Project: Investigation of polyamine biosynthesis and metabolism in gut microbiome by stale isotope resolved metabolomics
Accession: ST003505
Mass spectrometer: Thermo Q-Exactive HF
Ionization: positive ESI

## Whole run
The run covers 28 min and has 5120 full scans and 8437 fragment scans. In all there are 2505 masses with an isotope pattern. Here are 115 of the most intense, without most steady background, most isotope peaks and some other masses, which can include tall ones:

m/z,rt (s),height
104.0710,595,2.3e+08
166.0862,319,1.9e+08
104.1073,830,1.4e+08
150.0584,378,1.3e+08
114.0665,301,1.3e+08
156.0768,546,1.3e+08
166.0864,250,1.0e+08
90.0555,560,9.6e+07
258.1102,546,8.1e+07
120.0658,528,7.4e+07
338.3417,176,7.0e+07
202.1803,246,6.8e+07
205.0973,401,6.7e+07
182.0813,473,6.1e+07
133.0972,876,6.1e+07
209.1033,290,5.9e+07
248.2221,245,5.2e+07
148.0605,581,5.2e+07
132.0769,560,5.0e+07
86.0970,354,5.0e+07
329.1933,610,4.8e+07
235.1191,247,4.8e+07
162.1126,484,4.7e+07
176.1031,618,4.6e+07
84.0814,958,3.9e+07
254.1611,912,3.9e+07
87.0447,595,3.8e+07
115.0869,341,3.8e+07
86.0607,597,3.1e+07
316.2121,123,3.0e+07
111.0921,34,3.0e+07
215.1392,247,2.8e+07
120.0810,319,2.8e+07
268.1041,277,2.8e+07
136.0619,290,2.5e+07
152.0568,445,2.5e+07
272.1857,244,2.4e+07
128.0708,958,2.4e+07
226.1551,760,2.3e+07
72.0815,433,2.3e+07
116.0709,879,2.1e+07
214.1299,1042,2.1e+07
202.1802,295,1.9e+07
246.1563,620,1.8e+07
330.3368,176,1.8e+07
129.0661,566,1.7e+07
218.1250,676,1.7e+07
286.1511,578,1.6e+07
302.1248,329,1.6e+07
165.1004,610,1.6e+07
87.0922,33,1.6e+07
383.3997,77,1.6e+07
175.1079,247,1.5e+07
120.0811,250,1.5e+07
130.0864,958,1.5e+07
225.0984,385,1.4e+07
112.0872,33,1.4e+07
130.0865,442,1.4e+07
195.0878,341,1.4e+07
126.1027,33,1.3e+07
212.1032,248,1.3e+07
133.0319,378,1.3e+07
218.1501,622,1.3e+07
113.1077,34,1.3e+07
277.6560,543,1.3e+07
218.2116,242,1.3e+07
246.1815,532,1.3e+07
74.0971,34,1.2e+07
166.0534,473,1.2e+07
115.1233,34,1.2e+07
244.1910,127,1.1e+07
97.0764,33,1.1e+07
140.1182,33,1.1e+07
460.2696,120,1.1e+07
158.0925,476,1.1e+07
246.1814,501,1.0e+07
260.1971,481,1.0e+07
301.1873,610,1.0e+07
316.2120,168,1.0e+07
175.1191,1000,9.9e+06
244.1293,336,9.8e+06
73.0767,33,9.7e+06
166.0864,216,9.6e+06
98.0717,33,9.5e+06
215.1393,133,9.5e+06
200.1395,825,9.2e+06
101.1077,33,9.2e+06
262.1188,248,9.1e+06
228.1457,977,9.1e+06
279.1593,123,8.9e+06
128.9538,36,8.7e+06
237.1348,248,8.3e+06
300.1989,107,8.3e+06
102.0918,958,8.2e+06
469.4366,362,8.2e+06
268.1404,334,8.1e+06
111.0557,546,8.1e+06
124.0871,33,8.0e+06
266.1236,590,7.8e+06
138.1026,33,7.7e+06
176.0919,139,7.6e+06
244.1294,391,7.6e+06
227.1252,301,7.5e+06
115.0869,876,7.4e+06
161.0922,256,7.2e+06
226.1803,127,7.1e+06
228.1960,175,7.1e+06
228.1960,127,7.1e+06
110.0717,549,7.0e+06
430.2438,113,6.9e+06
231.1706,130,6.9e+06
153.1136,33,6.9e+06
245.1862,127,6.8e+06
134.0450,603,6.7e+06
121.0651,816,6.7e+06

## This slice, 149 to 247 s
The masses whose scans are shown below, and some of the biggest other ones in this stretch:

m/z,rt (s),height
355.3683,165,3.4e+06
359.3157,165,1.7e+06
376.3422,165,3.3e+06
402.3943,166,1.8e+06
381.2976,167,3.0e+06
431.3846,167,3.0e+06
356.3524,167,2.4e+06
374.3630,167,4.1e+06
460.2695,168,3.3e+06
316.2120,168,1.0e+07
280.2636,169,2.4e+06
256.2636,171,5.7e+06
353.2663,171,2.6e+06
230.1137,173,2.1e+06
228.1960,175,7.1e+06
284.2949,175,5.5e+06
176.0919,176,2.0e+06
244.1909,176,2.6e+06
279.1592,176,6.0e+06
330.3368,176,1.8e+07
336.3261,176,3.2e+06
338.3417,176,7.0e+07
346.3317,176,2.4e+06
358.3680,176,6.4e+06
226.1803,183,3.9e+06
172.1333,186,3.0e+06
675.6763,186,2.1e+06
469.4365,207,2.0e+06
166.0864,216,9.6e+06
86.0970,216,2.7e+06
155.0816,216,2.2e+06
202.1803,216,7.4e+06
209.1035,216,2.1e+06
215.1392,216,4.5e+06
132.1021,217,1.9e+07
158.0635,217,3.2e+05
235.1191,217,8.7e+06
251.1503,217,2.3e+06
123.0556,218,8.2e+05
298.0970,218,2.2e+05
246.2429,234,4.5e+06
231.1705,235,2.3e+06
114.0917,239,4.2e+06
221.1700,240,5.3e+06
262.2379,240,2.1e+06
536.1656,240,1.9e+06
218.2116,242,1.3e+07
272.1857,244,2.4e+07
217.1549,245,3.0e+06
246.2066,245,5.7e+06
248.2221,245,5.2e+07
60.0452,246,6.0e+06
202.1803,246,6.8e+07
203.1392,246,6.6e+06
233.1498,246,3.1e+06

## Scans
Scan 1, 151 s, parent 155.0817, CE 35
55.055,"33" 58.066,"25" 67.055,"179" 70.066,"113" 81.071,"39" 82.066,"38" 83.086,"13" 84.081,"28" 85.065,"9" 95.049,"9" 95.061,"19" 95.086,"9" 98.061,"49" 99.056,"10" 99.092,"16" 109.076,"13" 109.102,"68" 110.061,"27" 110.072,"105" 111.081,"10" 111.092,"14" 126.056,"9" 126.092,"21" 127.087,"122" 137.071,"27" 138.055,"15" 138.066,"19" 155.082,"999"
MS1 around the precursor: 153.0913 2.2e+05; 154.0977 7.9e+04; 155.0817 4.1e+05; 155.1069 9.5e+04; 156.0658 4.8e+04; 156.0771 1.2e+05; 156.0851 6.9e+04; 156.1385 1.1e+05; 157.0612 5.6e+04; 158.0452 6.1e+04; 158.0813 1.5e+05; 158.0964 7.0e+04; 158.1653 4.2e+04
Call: Tentative composition C7H11N2O2+. The call may need more than this one scan.
Fragment ions: 55.055 C4H7+ | 58.066 C3H8N+ (loss of C4H3NO2) | 67.055 C5H7+ (loss of C2H4N2O2) | 70.066 C4H8N+ (loss of C3H3NO2) | 81.071 C6H9+ (loss of CH2N2O2) | 82.066 C5H8N+ (loss of C2H3NO2) | 83.086 C6H11+ (loss of CN2O2) | 84.081 C5H10N+ (loss of C2HNO2) | 85.065 C5H9O+ (loss of C2H2N2O) | 95.049 C6H7O+ (loss of CH4N2O) | 95.061 C5H7N2+ (loss of C2H4O2) | 98.061 C5H8NO+ (loss of C2H3NO) | 99.056 C4H7N2O+ (loss of C3H4O) | 99.092 C5H11N2+ (loss of C2O2) | 109.076 C6H9N2+ (loss of CH2O2) | 110.061 C6H8NO+ (loss of CH3NO) | 111.092 C6H11N2+ (loss of CO2) | 126.056 C6H8NO2+ (loss of CH3N) | 127.087 C6H11N2O+ (loss of CO) | 137.071 C7H9N2O+ (loss of H2O) | 138.055 C7H8NO2+ (loss of NH3) | 155.082 precursor

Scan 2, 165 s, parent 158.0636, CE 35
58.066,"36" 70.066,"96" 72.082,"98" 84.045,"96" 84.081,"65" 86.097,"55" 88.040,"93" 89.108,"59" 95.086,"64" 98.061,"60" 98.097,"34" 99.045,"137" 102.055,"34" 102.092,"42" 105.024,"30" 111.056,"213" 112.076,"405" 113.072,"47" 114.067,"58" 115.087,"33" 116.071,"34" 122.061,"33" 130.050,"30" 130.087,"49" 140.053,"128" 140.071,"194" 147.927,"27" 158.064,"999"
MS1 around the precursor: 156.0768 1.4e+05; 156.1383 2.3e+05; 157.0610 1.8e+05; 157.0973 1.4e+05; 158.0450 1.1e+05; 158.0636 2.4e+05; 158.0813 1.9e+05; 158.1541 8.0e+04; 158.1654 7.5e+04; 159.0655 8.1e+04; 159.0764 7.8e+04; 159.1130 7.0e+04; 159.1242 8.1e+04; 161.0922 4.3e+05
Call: Precursor loses H2O to 140.053. Fragments with one fitting formula: 112.076 C6H10NO+, 98.097 C6H12N+, 98.061 C5H8NO+, 95.086 C7H11+, 86.097 C5H12N+, 84.081 C5H10N+, 84.045 C4H6NO+, 72.082 C4H10N+, 70.066 C4H8N+. Possible markers: 84.081 (lysine or pipecolate immonium), 84.045 (glutamate or glutamine fragment), 70.066 (proline immonium). The spectrum may be mixed.

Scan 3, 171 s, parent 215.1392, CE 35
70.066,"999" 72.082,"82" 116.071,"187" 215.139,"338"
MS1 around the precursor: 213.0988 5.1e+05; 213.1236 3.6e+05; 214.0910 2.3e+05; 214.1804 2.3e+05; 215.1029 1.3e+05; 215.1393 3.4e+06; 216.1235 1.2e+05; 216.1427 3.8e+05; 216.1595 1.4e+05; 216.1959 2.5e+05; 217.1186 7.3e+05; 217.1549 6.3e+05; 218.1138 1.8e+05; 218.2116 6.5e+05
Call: Neutral formula C10H18N2O3 ([M+H]+); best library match H-Pro-Val-OH, SMILES C(NC(=O)C1CCCN1)(C(=O)O)C(C)C. Regioisomers cannot be ruled out by MS2. (Carboxylic acids and derivatives).
Fragment ions: 70.066 C4H8N+ pyrrolinium (proline/pyrrolidine immonium) | 72.082 C4H10N+ valine immonium | 116.071 C5H10NO2+ from *NC(C(=O)O)C(C)C | 215.139 precursor

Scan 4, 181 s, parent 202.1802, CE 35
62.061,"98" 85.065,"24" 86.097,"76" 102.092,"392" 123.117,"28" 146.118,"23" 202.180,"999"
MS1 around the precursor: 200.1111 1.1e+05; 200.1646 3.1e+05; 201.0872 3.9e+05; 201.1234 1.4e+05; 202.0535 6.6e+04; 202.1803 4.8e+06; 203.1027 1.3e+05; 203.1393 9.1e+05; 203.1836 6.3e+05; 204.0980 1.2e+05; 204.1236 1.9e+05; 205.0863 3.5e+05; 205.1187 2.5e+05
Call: [M+H]+, C11H23NO2, CC1(C)CC(O)CC(C)(C)N1CCO, 4-Hydroxy-1-(2-hydroxyethyl)-2,2,6,6-tetramethylpiperidine [level 2].
Fragment ions: 62.061 C2H8NO+ | 85.065 C5H9O+ | 102.092 C5H12NO+ | 123.117 C9H15+ | 146.118 C7H16NO2+ (loss of C4H8) | 202.180 precursor

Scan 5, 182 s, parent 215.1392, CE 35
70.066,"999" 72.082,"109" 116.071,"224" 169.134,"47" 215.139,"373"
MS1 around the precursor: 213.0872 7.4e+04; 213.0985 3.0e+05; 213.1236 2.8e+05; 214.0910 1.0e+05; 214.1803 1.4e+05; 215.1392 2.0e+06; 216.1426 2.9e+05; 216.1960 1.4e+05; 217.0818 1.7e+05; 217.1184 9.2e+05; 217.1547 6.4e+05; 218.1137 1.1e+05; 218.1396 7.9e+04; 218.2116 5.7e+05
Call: The ion is C10H19N2O3+. Likely class: Carboxylic acids and derivatives.
Fragment ions: 70.066 C4H8N+ | 72.082 C4H10N+ | 116.071 C5H10NO2+ (loss of C5H9NO) | 169.134 C9H17N2O+ (loss of CH2O2) | 215.139 precursor

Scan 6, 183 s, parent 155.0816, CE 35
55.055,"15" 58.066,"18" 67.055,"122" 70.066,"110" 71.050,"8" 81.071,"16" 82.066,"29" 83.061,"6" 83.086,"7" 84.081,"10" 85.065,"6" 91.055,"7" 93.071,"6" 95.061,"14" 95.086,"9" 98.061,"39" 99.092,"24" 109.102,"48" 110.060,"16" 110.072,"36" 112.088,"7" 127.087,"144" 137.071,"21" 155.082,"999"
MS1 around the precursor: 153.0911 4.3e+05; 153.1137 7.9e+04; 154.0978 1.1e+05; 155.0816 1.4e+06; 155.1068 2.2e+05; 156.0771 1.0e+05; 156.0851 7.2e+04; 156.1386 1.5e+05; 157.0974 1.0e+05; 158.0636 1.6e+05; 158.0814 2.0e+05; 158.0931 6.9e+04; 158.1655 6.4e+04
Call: The ion is C7H11N2O2+. Likely class: Carboxylic acids and derivatives.
Fragment ions: 55.055 C4H7+ | 58.066 C3H8N+ (loss of C4H3NO2) | 67.055 C5H7+ (loss of C2H4N2O2) | 70.066 C4H8N+ (loss of C3H3NO2) | 71.050 C4H7O+ (loss of C3H4N2O) | 81.071 C6H9+ (loss of CH2N2O2) | 82.066 C5H8N+ (loss of C2H3NO2) | 83.061 C4H7N2+ (loss of C3H4O2) | 83.086 C6H11+ (loss of CN2O2) | 84.081 C5H10N+ (loss of C2HNO2) | 85.065 C5H9O+ (loss of C2H2N2O) | 95.061 C5H7N2+ (loss of C2H4O2) | 98.061 C5H8NO+ (loss of C2H3NO) | 99.092 C5H11N2+ (loss of C2O2) | 110.060 C6H8NO+ (loss of CH3NO) | 127.087 C6H11N2O+ (loss of CO) | 137.071 C7H9N2O+ (loss of H2O) | 155.082 precursor

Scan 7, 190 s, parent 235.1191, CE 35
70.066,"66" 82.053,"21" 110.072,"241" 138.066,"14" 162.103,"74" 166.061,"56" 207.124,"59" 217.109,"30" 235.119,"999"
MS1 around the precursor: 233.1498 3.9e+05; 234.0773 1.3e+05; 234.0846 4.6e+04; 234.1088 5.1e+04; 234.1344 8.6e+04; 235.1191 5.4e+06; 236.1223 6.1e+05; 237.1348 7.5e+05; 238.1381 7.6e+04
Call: Neutral formula C11H14N4O2 ([M+H]+); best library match Cyclo(his-pro), SMILES O=C1NC(Cc2cnc[nH]2)C(=O)N2CCCC12. Isomers are not excluded. Compound class: Organic acids and derivatives / Carboxylic acids and derivatives.
Fragment ions: 70.066 C4H8N+ | 110.072 C5H8N3+ | 138.066 C6H8N3O+ (loss of C5H7NO) | 162.103 C9H12N3+ (loss of C2H3NO2) | 166.061 C7H8N3O2+ (loss of C4H7N) | 207.124 C10H15N4O+ (loss of CO) | 217.109 C11H13N4O+ (loss of H2O) | 235.119 precursor

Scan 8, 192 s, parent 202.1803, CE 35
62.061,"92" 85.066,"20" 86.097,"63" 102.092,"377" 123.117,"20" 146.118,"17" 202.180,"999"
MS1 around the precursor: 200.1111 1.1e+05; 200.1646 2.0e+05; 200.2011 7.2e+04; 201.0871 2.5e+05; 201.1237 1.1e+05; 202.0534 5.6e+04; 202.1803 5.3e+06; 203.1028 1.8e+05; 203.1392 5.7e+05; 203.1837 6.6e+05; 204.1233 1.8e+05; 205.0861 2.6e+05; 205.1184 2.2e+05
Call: [M+H]+, C11H23NO2, CC1(C)CC(O)CC(C)(C)N1CCO, 4-Hydroxy-1-(2-hydroxyethyl)-2,2,6,6-tetramethylpiperidine [level 2].
Fragment ions: 62.061 C2H8NO+ | 85.066 C5H9O+ | 102.092 C5H12NO+ | 123.117 C9H15+ | 146.118 C7H16NO2+ (loss of C4H8) | 202.180 precursor

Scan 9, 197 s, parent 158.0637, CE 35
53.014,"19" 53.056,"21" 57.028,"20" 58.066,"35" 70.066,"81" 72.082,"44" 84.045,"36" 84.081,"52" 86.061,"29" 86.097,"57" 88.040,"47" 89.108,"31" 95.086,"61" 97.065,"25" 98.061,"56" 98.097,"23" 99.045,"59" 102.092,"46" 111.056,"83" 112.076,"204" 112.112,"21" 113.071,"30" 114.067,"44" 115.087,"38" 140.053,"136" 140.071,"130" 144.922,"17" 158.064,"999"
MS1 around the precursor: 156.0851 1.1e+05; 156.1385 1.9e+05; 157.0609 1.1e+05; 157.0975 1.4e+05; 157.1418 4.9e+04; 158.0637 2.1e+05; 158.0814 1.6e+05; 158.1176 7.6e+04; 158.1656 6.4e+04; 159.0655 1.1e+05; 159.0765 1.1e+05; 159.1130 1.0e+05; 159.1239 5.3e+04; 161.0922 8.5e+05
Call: Precursor loses H2O to 140.053. Fragments with one fitting formula: 112.076 C6H10NO+, 98.097 C6H12N+, 98.061 C5H8NO+, 97.065 C6H9O+, 95.086 C7H11+, 86.097 C5H12N+, 86.061 C4H8NO+, 84.081 C5H10N+, 84.045 C4H6NO+, 72.082 C4H10N+, 70.066 C4H8N+. Possible markers: 86.097 (leucine or isoleucine immonium), 84.081 (lysine or pipecolate immonium), 84.045 (glutamate or glutamine fragment). The spectrum may be mixed.

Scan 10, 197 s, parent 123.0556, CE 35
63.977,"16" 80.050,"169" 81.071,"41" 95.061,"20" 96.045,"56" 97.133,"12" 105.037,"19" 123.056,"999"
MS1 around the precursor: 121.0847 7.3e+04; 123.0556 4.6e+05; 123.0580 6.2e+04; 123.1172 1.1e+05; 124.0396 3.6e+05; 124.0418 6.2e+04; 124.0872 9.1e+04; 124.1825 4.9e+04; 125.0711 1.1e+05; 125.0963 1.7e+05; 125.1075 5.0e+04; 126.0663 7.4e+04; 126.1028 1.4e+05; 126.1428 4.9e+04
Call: Tentatively Nicotinamide, NC(=O)c1cccnc1 or a related isomer (C6H6N2O, [M+H]+). Likely class: Pyridines and derivatives.
Structure candidates for C6H6N2O [M+H]+, most likely first: Nicotinamide, NC(=O)c1cccnc1 0.45 | Isonicotinamide, NC(=O)c1ccncc1 0.04 | something else 0.51
Fragment ions: 80.050 C5H6N+ (loss of HNCO) | 95.061 C5H7N2+ (loss of CO) | 96.045 C5H6NO+ (loss of HCN) | 123.056 precursor

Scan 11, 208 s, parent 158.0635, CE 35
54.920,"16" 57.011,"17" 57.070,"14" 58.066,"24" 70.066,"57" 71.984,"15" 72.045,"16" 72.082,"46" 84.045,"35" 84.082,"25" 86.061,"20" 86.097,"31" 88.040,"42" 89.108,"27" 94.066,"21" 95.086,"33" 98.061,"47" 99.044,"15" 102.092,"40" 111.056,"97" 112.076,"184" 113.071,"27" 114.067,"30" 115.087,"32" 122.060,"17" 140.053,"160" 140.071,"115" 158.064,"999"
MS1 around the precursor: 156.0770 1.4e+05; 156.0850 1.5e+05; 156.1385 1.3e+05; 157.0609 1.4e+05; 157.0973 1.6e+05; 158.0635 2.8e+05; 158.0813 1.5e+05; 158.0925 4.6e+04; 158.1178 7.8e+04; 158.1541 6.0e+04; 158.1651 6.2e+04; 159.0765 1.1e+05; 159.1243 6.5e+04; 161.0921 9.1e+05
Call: Likely formula C7H11NOS ([M+H]+, ion C7H12NOS+). The spectrum may be mixed.
Fragment ions: 57.070 C4H9+ | 58.066 C3H8N+ (loss of C4H4OS) | 70.066 C4H8N+ (loss of C3H4OS) | 72.045 C3H6NO+ (loss of C4H6S) | 72.082 C4H10N+ (loss of C3H2OS) | 84.045 C4H6NO+ (loss of C3H6S) | 84.082 C5H10N+ (loss of C2H2OS) | 86.061 C4H8NO+ (loss of C3H4S) | 86.097 C5H12N+ (loss of C2OS) | 94.066 C6H8N+ (loss of CH4OS) | 95.086 C7H11+ (loss of HNOS) | 98.061 C5H8NO+ (loss of C2H4S) | 112.076 C6H10NO+ (loss of CH2S) | 122.060 C7H8NO+ | 140.053 C7H10NS+ (loss of H2O) | 158.064 precursor

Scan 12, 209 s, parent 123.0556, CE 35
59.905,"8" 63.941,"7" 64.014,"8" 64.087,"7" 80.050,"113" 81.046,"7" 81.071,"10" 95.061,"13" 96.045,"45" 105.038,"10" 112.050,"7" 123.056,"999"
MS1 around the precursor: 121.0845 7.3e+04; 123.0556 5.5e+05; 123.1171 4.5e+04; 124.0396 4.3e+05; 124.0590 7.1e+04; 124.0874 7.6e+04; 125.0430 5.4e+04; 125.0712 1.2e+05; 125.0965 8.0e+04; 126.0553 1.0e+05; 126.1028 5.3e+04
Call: Tentatively Nicotinamide, NC(=O)c1cccnc1 or a related isomer (C6H6N2O, [M+H]+). Likely class: Pyridines and derivatives.
Structure candidates for C6H6N2O [M+H]+, most likely first: Nicotinamide, NC(=O)c1cccnc1 0.45 | Isonicotinamide, NC(=O)c1ccncc1 0.04 | something else 0.51
Fragment ions: 80.050 C5H6N+ (loss of HNCO) | 81.046 C4H5N2+ (loss of C2H2O) | 95.061 C5H7N2+ (loss of CO) | 96.045 C5H6NO+ (loss of HCN) | 123.056 precursor

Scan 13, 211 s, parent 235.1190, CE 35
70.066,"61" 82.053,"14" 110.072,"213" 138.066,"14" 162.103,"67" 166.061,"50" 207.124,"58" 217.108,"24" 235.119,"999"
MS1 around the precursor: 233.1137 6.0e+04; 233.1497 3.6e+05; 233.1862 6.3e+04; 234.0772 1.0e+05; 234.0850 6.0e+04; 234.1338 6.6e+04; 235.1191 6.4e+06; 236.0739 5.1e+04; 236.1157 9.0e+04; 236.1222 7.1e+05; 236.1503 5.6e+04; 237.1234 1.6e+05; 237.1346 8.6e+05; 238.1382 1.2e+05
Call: Level 2: Cyclo(his-pro) | C11H14N4O2 | [M+H]+ | O=C1NC(Cc2cnc[nH]2)C(=O)N2CCCC12. (Carboxylic acids and derivatives).
Fragment ions: 70.066 C4H8N+ | 110.072 C5H8N3+ | 138.066 C6H8N3O+ (loss of C5H7NO) | 162.103 C9H12N3+ (loss of C2H3NO2) | 166.061 C7H8N3O2+ (loss of C4H7N) | 207.124 C10H15N4O+ (loss of CO) | 217.108 C11H13N4O+ (loss of H2O) | 235.119 precursor

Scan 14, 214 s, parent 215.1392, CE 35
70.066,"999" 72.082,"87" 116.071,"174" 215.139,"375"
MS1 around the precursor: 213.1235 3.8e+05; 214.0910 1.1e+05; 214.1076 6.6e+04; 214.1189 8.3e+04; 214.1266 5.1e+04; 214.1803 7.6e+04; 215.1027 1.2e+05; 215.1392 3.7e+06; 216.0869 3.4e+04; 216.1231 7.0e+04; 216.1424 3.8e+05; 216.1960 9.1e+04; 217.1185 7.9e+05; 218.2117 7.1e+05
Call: Level 2: H-Pro-Val-OH | C10H18N2O3 | [M+H]+ | CC(C)C(NC(=O)C1CCCN1)C(=O)O Isomers are not excluded. Belongs to Organic acids and derivatives > Carboxylic acids and derivatives.
Fragment ions: 70.066 C4H8N+ pyrrolinium (proline/pyrrolidine immonium) | 72.082 C4H10N+ valine immonium | 116.071 C5H10NO2+ from *NC(C(=O)O)C(C)C | 215.139 precursor

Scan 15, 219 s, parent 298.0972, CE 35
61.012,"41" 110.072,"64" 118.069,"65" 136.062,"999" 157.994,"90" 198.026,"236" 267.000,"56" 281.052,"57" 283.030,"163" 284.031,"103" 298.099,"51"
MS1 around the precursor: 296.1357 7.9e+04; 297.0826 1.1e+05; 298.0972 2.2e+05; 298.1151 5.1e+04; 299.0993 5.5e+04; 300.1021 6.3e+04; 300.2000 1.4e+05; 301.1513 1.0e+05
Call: [M+H]+ of C11H15N5O3S; best candidate, uncertain: 5'-methylthioadenosine, CSCC1OC(n2cnc3c(N)ncnc32)C(O)C1O. Likely class: 5'-deoxyribonucleosides.
Structure candidates for C11H15N5O3S [M+H]+, most likely first: 5'-methylthioadenosine, CSCC1OC(n2cnc3c(N)ncnc32)C(O)C1O 0.61 | CSC1C(O)C(CO)OC1n1cnc2c(N)ncnc21 0.07 | something else 0.32
Fragment ions: 61.012 C2H5S+ | 110.072 C5H8N3+ | 118.069 C5H12NS+ | 136.062 C5H6N5+ | 298.099 precursor

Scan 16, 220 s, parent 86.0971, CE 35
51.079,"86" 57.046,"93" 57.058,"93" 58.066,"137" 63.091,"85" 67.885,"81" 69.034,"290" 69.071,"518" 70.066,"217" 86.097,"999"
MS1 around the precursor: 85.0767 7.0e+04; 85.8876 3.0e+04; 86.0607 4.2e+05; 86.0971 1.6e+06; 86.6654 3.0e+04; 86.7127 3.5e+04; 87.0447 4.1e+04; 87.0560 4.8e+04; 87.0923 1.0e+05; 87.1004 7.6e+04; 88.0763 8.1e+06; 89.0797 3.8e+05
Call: This mass peaks at the same time as that of scan 4, which has this ion among its fragments, so it may be a piece broken off in the ion source. Going by this scan only: Precursor loses NH3 to 69.071, C2H4 to 58.066.

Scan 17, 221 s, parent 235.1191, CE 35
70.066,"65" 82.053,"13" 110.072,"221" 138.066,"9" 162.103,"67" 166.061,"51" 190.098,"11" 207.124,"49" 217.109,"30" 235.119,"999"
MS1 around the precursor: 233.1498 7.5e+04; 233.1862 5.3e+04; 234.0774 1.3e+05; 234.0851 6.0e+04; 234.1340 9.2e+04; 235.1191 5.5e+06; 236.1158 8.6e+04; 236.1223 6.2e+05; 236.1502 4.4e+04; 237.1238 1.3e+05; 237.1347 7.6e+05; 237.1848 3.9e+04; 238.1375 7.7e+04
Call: Neutral formula C11H14N4O2 ([M+H]+); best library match Cyclo(his-pro), SMILES C1(=O)NC(Cc2cnc[nH]2)C(=O)N2CCCC12. Stereochemistry is not determined. Belongs to Carboxylic acids and derivatives.
Fragment ions: 70.066 C4H8N+ | 110.072 C5H8N3+ | 138.066 C6H8N3O+ (loss of C5H7NO) | 162.103 C9H12N3+ (loss of C2H3NO2) | 166.061 C7H8N3O2+ (loss of C4H7N) | 190.098 C10H12N3O+ (loss of CH3NO) | 207.124 C10H15N4O+ (loss of CO) | 217.109 C11H13N4O+ (loss of H2O) | 235.119 precursor

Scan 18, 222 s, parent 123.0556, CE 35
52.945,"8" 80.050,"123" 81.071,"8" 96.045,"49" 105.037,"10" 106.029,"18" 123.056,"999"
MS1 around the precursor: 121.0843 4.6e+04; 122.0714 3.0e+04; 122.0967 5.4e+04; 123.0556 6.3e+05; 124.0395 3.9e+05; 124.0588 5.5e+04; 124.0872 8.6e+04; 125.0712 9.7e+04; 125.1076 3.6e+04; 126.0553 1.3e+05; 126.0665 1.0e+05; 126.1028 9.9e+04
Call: The ion is C6H7N2O+. Likely class: Pyridines and derivatives.
Fragment ions: 80.050 C5H6N+ (loss of HNCO) | 96.045 C5H6NO+ (loss of HCN) | 106.029 C6H4NO+ (loss of NH3) | 123.056 precursor

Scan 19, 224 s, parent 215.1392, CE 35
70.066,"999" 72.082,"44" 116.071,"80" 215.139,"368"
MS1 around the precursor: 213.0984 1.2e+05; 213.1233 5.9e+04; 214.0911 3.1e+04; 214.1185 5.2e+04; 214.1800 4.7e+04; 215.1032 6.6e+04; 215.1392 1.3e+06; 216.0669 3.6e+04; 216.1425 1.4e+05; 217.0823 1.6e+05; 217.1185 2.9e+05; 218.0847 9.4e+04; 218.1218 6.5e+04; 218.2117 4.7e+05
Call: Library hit: H-Pro-Val-OH; C10H18N2O3; [M+H]+; CC(C)C(NC(=O)C1CCCN1)C(=O)O. Belongs to Organic acids and derivatives > Carboxylic acids and derivatives.
Fragment ions: 70.066 C4H8N+ pyrrolinium (proline/pyrrolidine immonium) | 72.082 C4H10N+ valine immonium | 116.071 C5H10NO2+ from *NC(C(=O)O)C(C)C | 215.139 precursor

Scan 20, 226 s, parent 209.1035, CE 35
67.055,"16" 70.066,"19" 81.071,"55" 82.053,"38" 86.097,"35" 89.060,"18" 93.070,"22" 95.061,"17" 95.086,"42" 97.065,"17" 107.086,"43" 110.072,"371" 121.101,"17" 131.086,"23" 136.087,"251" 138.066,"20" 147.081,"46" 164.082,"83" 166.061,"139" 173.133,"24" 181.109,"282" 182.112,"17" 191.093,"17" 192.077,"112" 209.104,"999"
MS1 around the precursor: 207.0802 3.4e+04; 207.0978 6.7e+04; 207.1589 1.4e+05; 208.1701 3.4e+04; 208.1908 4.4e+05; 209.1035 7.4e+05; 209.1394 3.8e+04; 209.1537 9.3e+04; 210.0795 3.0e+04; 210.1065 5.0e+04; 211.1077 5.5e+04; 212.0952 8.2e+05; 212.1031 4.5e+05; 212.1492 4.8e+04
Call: The ion is C9H13N4O2+. Likely class: Carboxylic acids and derivatives.
Fragment ions: 67.055 C5H7+ | 70.066 C4H8N+ | 81.071 C6H9+ | 93.070 C7H9+ | 95.061 C5H7N2+ | 95.086 C7H11+ | 97.065 C6H9O+ | 110.072 C5H8N3+ (loss of C4H5NO2) | 136.087 C7H10N3+ (loss of C2H3NO2) | 138.066 C6H8N3O+ (loss of C3H5NO) | 147.081 C8H9N3+• | 164.082 C8H10N3O+ (loss of CH3NO) | 166.061 C7H8N3O2+ (loss of C2H5N) | 181.109 C8H13N4O+ (loss of CO) | 191.093 C9H11N4O+ (loss of H2O) | 192.077 C9H10N3O2+ (loss of NH3) | 209.104 precursor

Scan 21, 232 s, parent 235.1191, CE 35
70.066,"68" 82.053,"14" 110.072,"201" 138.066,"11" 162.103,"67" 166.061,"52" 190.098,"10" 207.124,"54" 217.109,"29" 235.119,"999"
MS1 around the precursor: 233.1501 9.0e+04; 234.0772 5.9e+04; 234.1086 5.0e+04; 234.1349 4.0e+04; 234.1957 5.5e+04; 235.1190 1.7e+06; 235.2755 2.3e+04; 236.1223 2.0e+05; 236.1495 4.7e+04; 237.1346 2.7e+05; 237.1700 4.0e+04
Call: Cyclo(his-pro), C11H14N4O2, [M+H]+, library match (level 2). SMILES O=C1NC(Cc2cnc[nH]2)C(=O)N2CCCC12 No standard was run, so an isomer is possible. (Organic acids and derivatives > Carboxylic acids and derivatives).
Fragment ions: 70.066 C4H8N+ | 110.072 C5H8N3+ | 138.066 C6H8N3O+ (loss of C5H7NO) | 162.103 C9H12N3+ (loss of C2H3NO2) | 166.061 C7H8N3O2+ (loss of C4H7N) | 190.098 C10H12N3O+ (loss of CH3NO) | 207.124 C10H15N4O+ (loss of CO) | 217.109 C11H13N4O+ (loss of H2O) | 235.119 precursor

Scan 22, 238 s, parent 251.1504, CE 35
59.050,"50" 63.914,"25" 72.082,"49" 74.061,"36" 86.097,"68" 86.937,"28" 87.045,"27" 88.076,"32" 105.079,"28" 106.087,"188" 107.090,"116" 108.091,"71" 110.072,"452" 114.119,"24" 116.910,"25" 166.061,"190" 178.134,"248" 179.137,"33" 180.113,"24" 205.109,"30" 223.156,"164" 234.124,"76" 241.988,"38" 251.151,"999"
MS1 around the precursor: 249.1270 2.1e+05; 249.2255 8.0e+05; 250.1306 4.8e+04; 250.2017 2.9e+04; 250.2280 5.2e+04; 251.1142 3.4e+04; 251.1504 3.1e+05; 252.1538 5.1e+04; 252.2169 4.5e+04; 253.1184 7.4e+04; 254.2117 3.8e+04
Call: The ion is C12H19N4O2+. Likely class: Carboxylic acids and derivatives.
Fragment ions: 59.050 C3H7O+ | 72.082 C4H10N+ | 74.061 C3H8NO+ | 86.097 C5H12N+ | 87.045 C4H7O2+ | 88.076 C4H10NO+ | 106.087 C4H12NO2+ | 110.072 C5H8N3+ | 166.061 C7H8N3O2+ (loss of C5H11N) | 178.134 C10H16N3+ (loss of C2H3NO2) | 180.113 C9H14N3O+ (loss of C3H5NO) | 205.109 C10H13N4O+ (loss of C2H6O) | 223.156 C11H19N4O+ (loss of CO) | 234.124 C12H16N3O2+ (loss of NH3) | 251.151 precursor

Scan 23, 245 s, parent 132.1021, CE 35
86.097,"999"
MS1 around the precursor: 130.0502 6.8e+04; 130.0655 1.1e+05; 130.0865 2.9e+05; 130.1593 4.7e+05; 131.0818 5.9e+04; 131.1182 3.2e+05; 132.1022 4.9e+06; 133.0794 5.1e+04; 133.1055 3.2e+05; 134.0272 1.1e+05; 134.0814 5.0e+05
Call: The ion is C6H14NO2+. Likely class: Carboxylic acids and derivatives. Possibly formed in the source.
Fragment ions: 86.097 C5H12N+ (loss of CH2O2)

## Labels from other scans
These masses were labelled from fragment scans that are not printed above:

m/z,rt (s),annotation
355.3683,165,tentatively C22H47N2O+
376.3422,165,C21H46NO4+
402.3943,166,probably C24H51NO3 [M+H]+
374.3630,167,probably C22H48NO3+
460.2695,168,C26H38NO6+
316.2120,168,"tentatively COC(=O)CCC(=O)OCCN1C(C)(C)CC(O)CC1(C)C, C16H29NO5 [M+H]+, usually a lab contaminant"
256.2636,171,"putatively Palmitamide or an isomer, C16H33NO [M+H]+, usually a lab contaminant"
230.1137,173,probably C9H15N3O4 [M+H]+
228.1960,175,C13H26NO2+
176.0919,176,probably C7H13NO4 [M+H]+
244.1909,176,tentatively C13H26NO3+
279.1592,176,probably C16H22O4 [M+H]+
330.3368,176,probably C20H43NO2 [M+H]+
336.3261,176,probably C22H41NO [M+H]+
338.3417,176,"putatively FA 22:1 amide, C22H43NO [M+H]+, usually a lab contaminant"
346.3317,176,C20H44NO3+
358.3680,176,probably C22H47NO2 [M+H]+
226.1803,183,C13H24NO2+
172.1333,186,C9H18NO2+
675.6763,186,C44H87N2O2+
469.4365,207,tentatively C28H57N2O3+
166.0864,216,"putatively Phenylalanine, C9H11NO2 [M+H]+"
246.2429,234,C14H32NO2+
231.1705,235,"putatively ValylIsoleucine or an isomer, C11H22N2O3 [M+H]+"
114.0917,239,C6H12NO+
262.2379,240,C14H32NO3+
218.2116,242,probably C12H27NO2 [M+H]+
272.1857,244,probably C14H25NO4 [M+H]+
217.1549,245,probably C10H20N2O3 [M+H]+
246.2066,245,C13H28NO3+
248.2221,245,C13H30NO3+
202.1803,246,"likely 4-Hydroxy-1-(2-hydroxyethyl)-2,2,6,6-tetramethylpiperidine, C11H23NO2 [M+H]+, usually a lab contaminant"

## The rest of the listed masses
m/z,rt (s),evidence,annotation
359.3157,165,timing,probably [M+H]+ of the molecule that gives 376.3422 (C21H42O4)
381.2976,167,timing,probably [M+Na]+ of the molecule that gives 376.3422 (C21H42O4)
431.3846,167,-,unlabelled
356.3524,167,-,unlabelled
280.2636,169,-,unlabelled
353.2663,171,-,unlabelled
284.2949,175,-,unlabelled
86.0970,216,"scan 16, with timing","probably an in-source fragment of the molecule that gives 202.1803 (C11H23NO2), usually a lab contaminant"
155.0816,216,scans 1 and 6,tentatively C7H11N2O2+
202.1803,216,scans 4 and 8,"putatively 4-Hydroxy-1-(2-hydroxyethyl)-2,2,6,6-tetramethylpiperidine, C11H23NO2 [M+H]+, usually a lab contaminant"
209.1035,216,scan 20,C9H13N4O2+
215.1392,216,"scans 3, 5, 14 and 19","putatively H-Pro-Val-OH, C10H18N2O3 [M+H]+"
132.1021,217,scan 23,C6H14NO2+
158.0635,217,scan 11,probably C7H11NOS [M+H]+ (the spectrum may be mixed)
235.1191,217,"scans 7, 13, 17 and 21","putatively Cyclo(his-pro), C11H14N4O2 [M+H]+"
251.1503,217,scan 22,C12H19N4O2+
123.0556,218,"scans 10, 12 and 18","tentatively Nicotinamide or an isomer, C6H6N2O [M+H]+"
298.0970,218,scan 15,"tentatively 5'-methylthioadenosine, C11H15N5O3S [M+H]+"
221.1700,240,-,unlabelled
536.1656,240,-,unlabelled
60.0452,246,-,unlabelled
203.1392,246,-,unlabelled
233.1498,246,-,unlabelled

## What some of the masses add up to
- At 165 s, 3 masses probably come from one molecule, C21H42O4: 376.3422 [M+NH4]+, 359.3157 [M+H]+ and 381.2976 [M+Na]+.
- At 216 s, 2 masses probably come from one molecule, putatively 4-Hydroxy-1-(2-hydroxyethyl)-2,2,6,6-tetramethylpiperidine (C11H23NO2), usually a lab contaminant: 202.1803 [M+H]+ and 86.0970 fragment.